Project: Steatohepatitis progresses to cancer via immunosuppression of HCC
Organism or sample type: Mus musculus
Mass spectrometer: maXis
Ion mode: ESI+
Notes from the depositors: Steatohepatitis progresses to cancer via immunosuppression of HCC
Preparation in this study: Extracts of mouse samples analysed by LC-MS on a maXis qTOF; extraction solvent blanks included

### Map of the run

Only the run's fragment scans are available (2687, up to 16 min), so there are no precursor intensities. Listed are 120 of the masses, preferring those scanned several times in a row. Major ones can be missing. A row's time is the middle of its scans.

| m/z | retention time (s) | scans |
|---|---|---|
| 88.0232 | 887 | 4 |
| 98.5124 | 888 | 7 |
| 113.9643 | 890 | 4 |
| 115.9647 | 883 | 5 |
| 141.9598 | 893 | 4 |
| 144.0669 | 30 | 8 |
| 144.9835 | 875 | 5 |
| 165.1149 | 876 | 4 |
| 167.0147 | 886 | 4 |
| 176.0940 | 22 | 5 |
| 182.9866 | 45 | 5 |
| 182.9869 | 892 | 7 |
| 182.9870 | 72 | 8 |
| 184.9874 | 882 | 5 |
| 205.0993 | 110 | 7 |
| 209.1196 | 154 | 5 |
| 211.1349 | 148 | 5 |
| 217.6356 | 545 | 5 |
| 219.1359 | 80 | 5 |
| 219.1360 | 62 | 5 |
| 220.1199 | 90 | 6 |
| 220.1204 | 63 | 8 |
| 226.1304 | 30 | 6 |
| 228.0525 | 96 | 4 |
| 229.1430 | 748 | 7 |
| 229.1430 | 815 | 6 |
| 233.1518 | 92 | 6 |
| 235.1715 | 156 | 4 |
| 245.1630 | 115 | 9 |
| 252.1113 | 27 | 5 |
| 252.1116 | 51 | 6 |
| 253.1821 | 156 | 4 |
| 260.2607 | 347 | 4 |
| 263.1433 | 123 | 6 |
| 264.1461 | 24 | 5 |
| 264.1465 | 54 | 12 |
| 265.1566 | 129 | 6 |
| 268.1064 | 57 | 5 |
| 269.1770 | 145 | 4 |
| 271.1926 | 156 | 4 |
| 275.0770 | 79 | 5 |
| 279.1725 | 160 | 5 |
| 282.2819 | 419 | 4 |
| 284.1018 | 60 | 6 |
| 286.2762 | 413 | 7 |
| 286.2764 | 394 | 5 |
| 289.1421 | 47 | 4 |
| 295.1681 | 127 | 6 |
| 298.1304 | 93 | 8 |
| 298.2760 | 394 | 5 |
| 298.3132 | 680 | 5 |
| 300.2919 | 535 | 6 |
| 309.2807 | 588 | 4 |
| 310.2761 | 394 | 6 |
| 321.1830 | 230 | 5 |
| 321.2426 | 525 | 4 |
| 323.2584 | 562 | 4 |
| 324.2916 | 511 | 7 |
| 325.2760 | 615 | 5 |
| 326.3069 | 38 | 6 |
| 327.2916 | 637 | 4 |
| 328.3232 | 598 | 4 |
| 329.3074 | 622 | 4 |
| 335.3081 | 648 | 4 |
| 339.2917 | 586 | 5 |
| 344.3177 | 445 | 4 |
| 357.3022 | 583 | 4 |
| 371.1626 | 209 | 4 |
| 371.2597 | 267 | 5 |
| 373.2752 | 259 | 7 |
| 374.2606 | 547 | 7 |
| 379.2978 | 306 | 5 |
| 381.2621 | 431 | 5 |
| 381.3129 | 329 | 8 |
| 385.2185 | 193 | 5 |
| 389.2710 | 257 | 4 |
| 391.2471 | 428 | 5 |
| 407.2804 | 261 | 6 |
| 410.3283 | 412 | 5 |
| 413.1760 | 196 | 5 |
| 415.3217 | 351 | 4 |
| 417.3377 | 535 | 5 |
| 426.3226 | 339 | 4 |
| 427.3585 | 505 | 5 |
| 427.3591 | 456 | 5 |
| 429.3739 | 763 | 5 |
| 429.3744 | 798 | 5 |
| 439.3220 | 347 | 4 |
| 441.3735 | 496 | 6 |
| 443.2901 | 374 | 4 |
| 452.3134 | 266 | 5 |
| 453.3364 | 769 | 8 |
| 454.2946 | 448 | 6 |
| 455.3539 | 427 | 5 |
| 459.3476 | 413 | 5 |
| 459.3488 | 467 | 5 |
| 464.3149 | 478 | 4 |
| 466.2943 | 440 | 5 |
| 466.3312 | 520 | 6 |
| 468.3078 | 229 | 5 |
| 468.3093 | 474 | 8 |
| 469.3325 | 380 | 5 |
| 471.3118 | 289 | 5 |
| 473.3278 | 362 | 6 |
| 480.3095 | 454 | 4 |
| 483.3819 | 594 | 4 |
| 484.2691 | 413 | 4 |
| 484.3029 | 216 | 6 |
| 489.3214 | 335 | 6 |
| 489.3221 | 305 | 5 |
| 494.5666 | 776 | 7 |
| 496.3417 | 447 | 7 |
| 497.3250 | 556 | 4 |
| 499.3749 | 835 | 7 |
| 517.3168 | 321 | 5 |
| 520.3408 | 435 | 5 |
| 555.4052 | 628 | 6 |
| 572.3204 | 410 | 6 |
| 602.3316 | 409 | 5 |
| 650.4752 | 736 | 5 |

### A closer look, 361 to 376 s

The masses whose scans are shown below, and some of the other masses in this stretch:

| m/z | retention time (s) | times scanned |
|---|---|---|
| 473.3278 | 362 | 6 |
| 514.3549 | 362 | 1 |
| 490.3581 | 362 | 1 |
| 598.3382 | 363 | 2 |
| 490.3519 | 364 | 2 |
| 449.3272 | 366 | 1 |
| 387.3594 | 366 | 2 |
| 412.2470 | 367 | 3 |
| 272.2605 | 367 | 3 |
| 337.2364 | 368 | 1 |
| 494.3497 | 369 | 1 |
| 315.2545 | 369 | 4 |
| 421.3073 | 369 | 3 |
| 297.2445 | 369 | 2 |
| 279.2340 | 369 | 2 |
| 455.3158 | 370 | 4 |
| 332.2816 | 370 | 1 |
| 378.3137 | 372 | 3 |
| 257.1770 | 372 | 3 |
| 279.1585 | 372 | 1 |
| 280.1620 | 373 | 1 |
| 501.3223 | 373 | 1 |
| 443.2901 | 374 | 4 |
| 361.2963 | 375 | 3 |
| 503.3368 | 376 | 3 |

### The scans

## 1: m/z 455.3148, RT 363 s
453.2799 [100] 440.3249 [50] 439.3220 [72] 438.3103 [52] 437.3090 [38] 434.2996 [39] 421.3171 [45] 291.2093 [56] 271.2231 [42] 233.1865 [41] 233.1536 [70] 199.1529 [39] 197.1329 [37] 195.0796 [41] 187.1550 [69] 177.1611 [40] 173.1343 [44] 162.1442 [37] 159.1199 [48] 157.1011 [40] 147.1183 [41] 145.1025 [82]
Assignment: Tentative composition C29H43O4+. A better scan would help confirm this.

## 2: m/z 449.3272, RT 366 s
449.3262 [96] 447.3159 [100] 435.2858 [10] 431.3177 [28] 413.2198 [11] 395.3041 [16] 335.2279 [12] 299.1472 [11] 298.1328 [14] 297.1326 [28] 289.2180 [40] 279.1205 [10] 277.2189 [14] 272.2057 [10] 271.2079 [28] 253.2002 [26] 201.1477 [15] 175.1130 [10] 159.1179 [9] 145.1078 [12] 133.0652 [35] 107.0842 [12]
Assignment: Tentative composition C27H45O5+.

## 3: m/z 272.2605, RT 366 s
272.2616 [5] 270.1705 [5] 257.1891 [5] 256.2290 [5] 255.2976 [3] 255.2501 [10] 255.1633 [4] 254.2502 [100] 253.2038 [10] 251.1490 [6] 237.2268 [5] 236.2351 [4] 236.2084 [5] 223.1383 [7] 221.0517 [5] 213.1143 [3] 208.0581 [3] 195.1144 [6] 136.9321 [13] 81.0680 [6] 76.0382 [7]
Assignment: Tentative composition C16H34NO2+.
Peak assignments: 76.0382 = C2H6NO2+; 254.2502 = C16H32NO+; 256.2290 = C15H30NO2+; 272.2616 = precursor

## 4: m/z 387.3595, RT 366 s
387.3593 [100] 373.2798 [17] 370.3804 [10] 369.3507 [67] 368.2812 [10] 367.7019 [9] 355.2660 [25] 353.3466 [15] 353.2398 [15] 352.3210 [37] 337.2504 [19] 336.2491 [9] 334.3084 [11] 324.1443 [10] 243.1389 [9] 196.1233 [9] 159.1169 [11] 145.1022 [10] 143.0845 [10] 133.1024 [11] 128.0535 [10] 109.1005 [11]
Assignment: Tentative composition C22H47N2O3+. A better scan would help confirm this.

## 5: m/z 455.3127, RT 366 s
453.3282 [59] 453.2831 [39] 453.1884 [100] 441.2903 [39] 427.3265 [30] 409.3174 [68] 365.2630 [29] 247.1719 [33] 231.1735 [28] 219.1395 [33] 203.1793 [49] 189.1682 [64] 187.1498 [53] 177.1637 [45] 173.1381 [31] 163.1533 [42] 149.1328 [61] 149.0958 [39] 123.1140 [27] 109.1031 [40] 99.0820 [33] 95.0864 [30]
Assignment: Low-mass fragments fit 109.1031 C8H13+, 99.0820 C6H11O+, 95.0864 C7H11+. No confident formula. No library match.

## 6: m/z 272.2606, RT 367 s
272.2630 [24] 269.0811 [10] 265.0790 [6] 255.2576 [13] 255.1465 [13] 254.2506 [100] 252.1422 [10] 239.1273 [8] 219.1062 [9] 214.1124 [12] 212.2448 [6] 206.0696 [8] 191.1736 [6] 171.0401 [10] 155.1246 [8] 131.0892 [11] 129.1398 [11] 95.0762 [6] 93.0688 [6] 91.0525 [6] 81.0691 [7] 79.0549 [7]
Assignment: Tentative composition C16H34NO2+.
Peak assignments: 79.0549 = C6H7+; 81.0691 = C6H9+; 93.0688 = C7H9+; 254.2506 = C16H32NO+

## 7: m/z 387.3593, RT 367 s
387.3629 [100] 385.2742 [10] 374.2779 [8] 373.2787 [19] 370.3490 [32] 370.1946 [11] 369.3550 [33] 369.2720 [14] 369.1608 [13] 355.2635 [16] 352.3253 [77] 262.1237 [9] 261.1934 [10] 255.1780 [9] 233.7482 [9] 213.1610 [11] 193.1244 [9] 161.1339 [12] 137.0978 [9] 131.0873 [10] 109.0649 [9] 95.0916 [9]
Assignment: Tentative composition C22H47N2O3+. A better scan would help confirm this.

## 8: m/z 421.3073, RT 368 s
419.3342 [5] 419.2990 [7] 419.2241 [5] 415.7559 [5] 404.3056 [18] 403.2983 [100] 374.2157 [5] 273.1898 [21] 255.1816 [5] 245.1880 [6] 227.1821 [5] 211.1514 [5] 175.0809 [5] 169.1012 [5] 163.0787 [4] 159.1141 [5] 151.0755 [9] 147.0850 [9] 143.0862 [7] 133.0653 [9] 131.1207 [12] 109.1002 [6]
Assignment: Tentative composition C24H41N2O4+.
Peak assignments: 109.1002 = C8H13+; 133.0653 = C9H9O+; 143.0862 = C11H11+; 151.0755 = C9H11O2+; 159.1141 = C7H15N2O2+; 169.1012 = C13H13+; 227.1821 = C17H23+; 245.1880 = C12H25N2O3+; 403.2983 = C24H39N2O3+

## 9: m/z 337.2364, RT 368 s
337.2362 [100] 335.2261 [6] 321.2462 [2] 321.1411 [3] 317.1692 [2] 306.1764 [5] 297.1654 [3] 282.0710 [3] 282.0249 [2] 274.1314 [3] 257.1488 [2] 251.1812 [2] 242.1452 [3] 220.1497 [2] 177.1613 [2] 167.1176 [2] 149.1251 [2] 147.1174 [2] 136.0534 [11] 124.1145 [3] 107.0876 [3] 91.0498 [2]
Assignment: The ion is C18H34NaO4+. This ion alone may not settle the call.

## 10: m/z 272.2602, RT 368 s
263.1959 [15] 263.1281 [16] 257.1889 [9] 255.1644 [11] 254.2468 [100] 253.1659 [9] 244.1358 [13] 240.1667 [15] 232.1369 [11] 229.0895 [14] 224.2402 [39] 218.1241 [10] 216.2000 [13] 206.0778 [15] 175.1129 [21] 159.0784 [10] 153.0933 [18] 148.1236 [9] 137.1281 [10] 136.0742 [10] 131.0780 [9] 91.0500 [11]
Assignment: Tentative composition C16H34NO2+. Some main peaks are unassigned, so the spectrum may be mixed.

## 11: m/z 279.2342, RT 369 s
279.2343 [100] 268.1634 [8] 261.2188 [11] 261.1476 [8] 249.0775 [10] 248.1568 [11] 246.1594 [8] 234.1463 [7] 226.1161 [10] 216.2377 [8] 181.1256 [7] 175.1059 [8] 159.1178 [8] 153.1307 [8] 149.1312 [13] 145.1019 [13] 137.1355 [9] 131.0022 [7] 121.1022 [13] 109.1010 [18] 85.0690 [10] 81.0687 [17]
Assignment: Tentative composition C18H31O2+.

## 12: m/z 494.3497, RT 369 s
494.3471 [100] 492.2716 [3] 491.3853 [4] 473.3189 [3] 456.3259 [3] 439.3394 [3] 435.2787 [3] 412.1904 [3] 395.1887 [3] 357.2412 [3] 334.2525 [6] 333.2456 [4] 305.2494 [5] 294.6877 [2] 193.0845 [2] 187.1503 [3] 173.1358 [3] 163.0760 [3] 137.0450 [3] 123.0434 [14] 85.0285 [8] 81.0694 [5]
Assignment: Tentative composition C28H48NO6+. A better scan would help confirm this.
Peak assignments: 81.0694 = C6H9+; 85.0285 = C4H5O2+; 123.0434 = C7H7O2+; 137.0450 = C4H9O5+; 163.0760 = C10H11O2+; 187.1503 = C14H19+; 305.2494 = C20H33O2+; 333.2456 = C21H33O3+; 435.2787 = C25H39O6+; 494.3471 = precursor

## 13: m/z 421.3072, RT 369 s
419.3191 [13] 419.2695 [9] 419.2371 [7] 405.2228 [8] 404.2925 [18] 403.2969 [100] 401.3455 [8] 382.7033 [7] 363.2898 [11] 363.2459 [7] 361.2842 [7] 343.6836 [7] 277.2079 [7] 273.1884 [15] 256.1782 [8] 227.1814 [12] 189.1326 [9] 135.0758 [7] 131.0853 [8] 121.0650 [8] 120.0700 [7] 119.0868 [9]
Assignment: Tentative composition C24H41N2O4+.
Candidates for C24H37NO4 [M+NH4]+, with the chance of each: Edifolone, CC12CCC3C(CC=C4CC5(CCC43CCN)OCCO5)C1CCC21OCCO1 0.10; not listed 0.90
Peak assignments: 119.0868 = C9H11+; 121.0650 = C8H9O+; 131.0853 = C10H11+; 135.0758 = C4H11N2O3+; 227.1814 = C17H23+; 273.1884 = C18H25O2+; 361.2842 = C22H37N2O2+; 363.2898 = C23H39O3+; 403.2969 = C24H39N2O3+

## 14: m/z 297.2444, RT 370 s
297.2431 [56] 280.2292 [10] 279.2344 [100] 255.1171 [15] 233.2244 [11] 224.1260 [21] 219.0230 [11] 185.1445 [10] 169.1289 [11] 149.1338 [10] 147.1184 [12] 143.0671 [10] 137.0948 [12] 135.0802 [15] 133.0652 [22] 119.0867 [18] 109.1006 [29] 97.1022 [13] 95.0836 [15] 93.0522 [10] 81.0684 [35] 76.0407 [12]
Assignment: Tentative composition C18H33O3+.
Peak assignments: 97.1022 = C7H13+; 109.1006 = C8H13+; 119.0867 = C9H11+; 133.0652 = C9H9O+; 135.0802 = C9H11O+; 147.1184 = C11H15+; 149.1338 = C11H17+; 279.2344 = C18H31O2+; 297.2431 = precursor

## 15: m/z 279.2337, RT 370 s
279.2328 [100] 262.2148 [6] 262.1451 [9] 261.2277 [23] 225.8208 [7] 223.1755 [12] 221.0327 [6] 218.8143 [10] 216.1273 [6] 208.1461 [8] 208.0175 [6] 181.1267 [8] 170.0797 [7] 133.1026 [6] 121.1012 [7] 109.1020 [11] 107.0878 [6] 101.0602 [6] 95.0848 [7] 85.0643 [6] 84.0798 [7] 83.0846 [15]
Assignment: Low-mass fragments fit 133.1026 C10H13+, 109.1020 C8H13+. No confident formula. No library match.

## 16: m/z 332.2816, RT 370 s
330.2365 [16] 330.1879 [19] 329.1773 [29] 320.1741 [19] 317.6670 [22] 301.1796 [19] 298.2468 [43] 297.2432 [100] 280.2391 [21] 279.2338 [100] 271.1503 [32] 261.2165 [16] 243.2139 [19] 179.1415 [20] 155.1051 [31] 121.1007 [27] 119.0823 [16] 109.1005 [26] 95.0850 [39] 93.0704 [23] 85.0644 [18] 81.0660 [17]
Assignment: The ion is C18H38NO4+. A better scan would help confirm this.

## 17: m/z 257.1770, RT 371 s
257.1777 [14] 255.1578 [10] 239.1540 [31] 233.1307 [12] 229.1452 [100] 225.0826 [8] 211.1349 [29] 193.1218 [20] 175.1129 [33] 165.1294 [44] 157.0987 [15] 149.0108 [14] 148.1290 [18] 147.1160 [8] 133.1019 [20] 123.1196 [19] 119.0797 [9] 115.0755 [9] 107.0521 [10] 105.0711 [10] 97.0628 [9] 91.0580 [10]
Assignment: Tentative composition C14H25O4+. A better scan would help confirm this.
Peak assignments: 105.0711 = C8H9+; 115.0755 = C6H11O2+; 133.1019 = C10H13+; 147.1160 = C11H15+; 165.1294 = C11H17O+; 175.1129 = C12H15O+; 193.1218 = C12H17O2+; 211.1349 = C12H19O3+; 229.1452 = C12H21O4+; 257.1777 = precursor

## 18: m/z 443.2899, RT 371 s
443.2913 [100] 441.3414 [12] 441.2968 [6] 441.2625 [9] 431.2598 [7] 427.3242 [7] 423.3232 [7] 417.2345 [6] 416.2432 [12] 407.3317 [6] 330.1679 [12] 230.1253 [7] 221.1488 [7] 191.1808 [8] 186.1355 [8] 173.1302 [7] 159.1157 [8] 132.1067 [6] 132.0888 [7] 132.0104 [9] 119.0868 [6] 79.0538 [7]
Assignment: Tentative composition C24H40N2NaO4+. This ion alone may not settle the call.
Peak assignments: 79.0538 = C6H7+; 119.0868 = C9H11+; 191.1808 = C14H23+; 221.1488 = C9H21N2O4+; 330.1679 = C17H25NNaO4+; 443.2913 = precursor

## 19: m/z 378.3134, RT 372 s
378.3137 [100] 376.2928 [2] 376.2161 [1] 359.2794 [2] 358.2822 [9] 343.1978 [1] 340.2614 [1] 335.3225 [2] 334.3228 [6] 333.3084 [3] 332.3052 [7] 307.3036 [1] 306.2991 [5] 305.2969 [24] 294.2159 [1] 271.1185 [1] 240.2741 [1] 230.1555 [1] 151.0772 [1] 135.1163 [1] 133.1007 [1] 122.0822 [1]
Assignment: Ion C22H40N3O2+, likely [M+H]+ of C22H39N3O2; structure open. Class: Carboxylic acids and derivatives. A better scan would help confirm this.
Candidates for C22H39N3O2 [M+H]+, with the chance of each: CCCCCCCCCCCCCCCC1NC(C(=O)O)Cc2[nH]cnc21 (in silico) 0.17; not listed 0.83
Peak assignments: 135.1163 = C10H15+; 151.0772 = C9H11O2+; 305.2969 = C20H37N2+; 332.3052 = C21H38N3+; 334.3228 = C21H40N3+; 378.3137 = precursor

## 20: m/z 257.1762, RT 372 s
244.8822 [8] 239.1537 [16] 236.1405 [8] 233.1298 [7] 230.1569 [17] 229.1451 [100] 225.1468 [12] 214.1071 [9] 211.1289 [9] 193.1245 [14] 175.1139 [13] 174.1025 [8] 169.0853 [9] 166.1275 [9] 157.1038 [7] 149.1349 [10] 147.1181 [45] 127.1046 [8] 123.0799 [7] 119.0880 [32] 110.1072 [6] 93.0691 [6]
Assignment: Tentative composition C14H25O4+. A better scan would help confirm this.
Peak assignments: 93.0691 = C7H9+; 123.0799 = C8H11O+; 147.1181 = C11H15+; 169.0853 = C9H13O3+; 175.1139 = C12H15O+; 193.1245 = C12H17O2+; 229.1451 = C12H21O4+

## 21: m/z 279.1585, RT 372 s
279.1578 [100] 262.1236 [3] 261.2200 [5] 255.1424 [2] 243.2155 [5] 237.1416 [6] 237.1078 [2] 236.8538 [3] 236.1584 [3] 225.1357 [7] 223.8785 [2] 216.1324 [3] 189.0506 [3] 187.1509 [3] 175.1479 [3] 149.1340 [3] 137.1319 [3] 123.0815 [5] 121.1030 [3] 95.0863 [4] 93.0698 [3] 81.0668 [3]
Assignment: Tentative composition C14H24NaO4+. This ion alone may not settle the call.

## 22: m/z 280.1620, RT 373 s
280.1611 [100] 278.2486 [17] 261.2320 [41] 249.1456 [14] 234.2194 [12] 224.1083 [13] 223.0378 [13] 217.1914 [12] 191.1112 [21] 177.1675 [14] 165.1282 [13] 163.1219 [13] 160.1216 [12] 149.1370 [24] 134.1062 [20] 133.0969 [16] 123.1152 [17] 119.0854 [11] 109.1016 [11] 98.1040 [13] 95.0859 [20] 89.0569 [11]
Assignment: Low-mass fragments fit 133.0969 C5H13N2O2+, 109.1016 C8H13+, 95.0859 C7H11+. No confident formula. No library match.

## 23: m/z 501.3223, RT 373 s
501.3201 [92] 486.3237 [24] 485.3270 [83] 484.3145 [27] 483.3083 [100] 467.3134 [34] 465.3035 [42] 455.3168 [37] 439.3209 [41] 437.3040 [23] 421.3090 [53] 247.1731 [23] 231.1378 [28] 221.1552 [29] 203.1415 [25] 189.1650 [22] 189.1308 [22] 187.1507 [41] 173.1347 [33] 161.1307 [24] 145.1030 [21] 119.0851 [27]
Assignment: Ion C30H45O6+, likely [M+H]+ of C30H44O6; structure open.
Peak assignments: 119.0851 = C9H11+; 145.1030 = C11H13+; 173.1347 = C13H17+; 189.1650 = C14H21+; 221.1552 = C14H21O2+; 231.1378 = C15H19O2+; 421.3090 = C29H41O2+; 437.3040 = C29H41O3+; 439.3209 = C29H43O3+; 455.3168 = C29H43O4+; 465.3035 = C30H41O4+; 483.3083 = C30H43O5+; 501.3201 = precursor

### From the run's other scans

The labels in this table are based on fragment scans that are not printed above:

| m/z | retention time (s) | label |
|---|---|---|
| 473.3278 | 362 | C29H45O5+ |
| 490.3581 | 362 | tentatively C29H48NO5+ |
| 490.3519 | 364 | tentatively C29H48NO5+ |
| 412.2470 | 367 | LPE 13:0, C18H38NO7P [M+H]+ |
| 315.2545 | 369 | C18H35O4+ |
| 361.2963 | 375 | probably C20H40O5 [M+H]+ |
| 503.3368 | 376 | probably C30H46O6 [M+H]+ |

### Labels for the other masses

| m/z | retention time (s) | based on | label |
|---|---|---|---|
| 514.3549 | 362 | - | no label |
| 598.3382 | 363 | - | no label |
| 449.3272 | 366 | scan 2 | tentatively C27H45O5+ |
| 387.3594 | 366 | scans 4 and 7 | tentatively C22H47N2O3+ |
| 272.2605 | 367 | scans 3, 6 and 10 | tentatively C16H34NO2+ |
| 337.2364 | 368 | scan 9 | probably C18H34NaO4+ |
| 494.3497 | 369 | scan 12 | tentatively C28H48NO6+ |
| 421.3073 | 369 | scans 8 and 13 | tentatively C24H41N2O4+ |
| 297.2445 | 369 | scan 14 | tentatively C18H33O3+ |
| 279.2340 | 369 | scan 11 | tentatively C18H31O2+ |
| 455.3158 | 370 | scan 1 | tentatively C29H43O4+ |
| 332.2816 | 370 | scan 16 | probably C18H38NO4+ |
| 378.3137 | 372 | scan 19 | probably C22H39N3O2 [M+H]+ |
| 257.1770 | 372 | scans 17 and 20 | tentatively C14H25O4+ |
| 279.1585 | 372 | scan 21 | tentatively C14H24NaO4+ |
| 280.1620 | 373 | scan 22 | no label |
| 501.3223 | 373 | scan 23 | probably C30H44O6 [M+H]+ |
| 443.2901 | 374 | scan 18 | tentatively C24H40N2NaO4+ |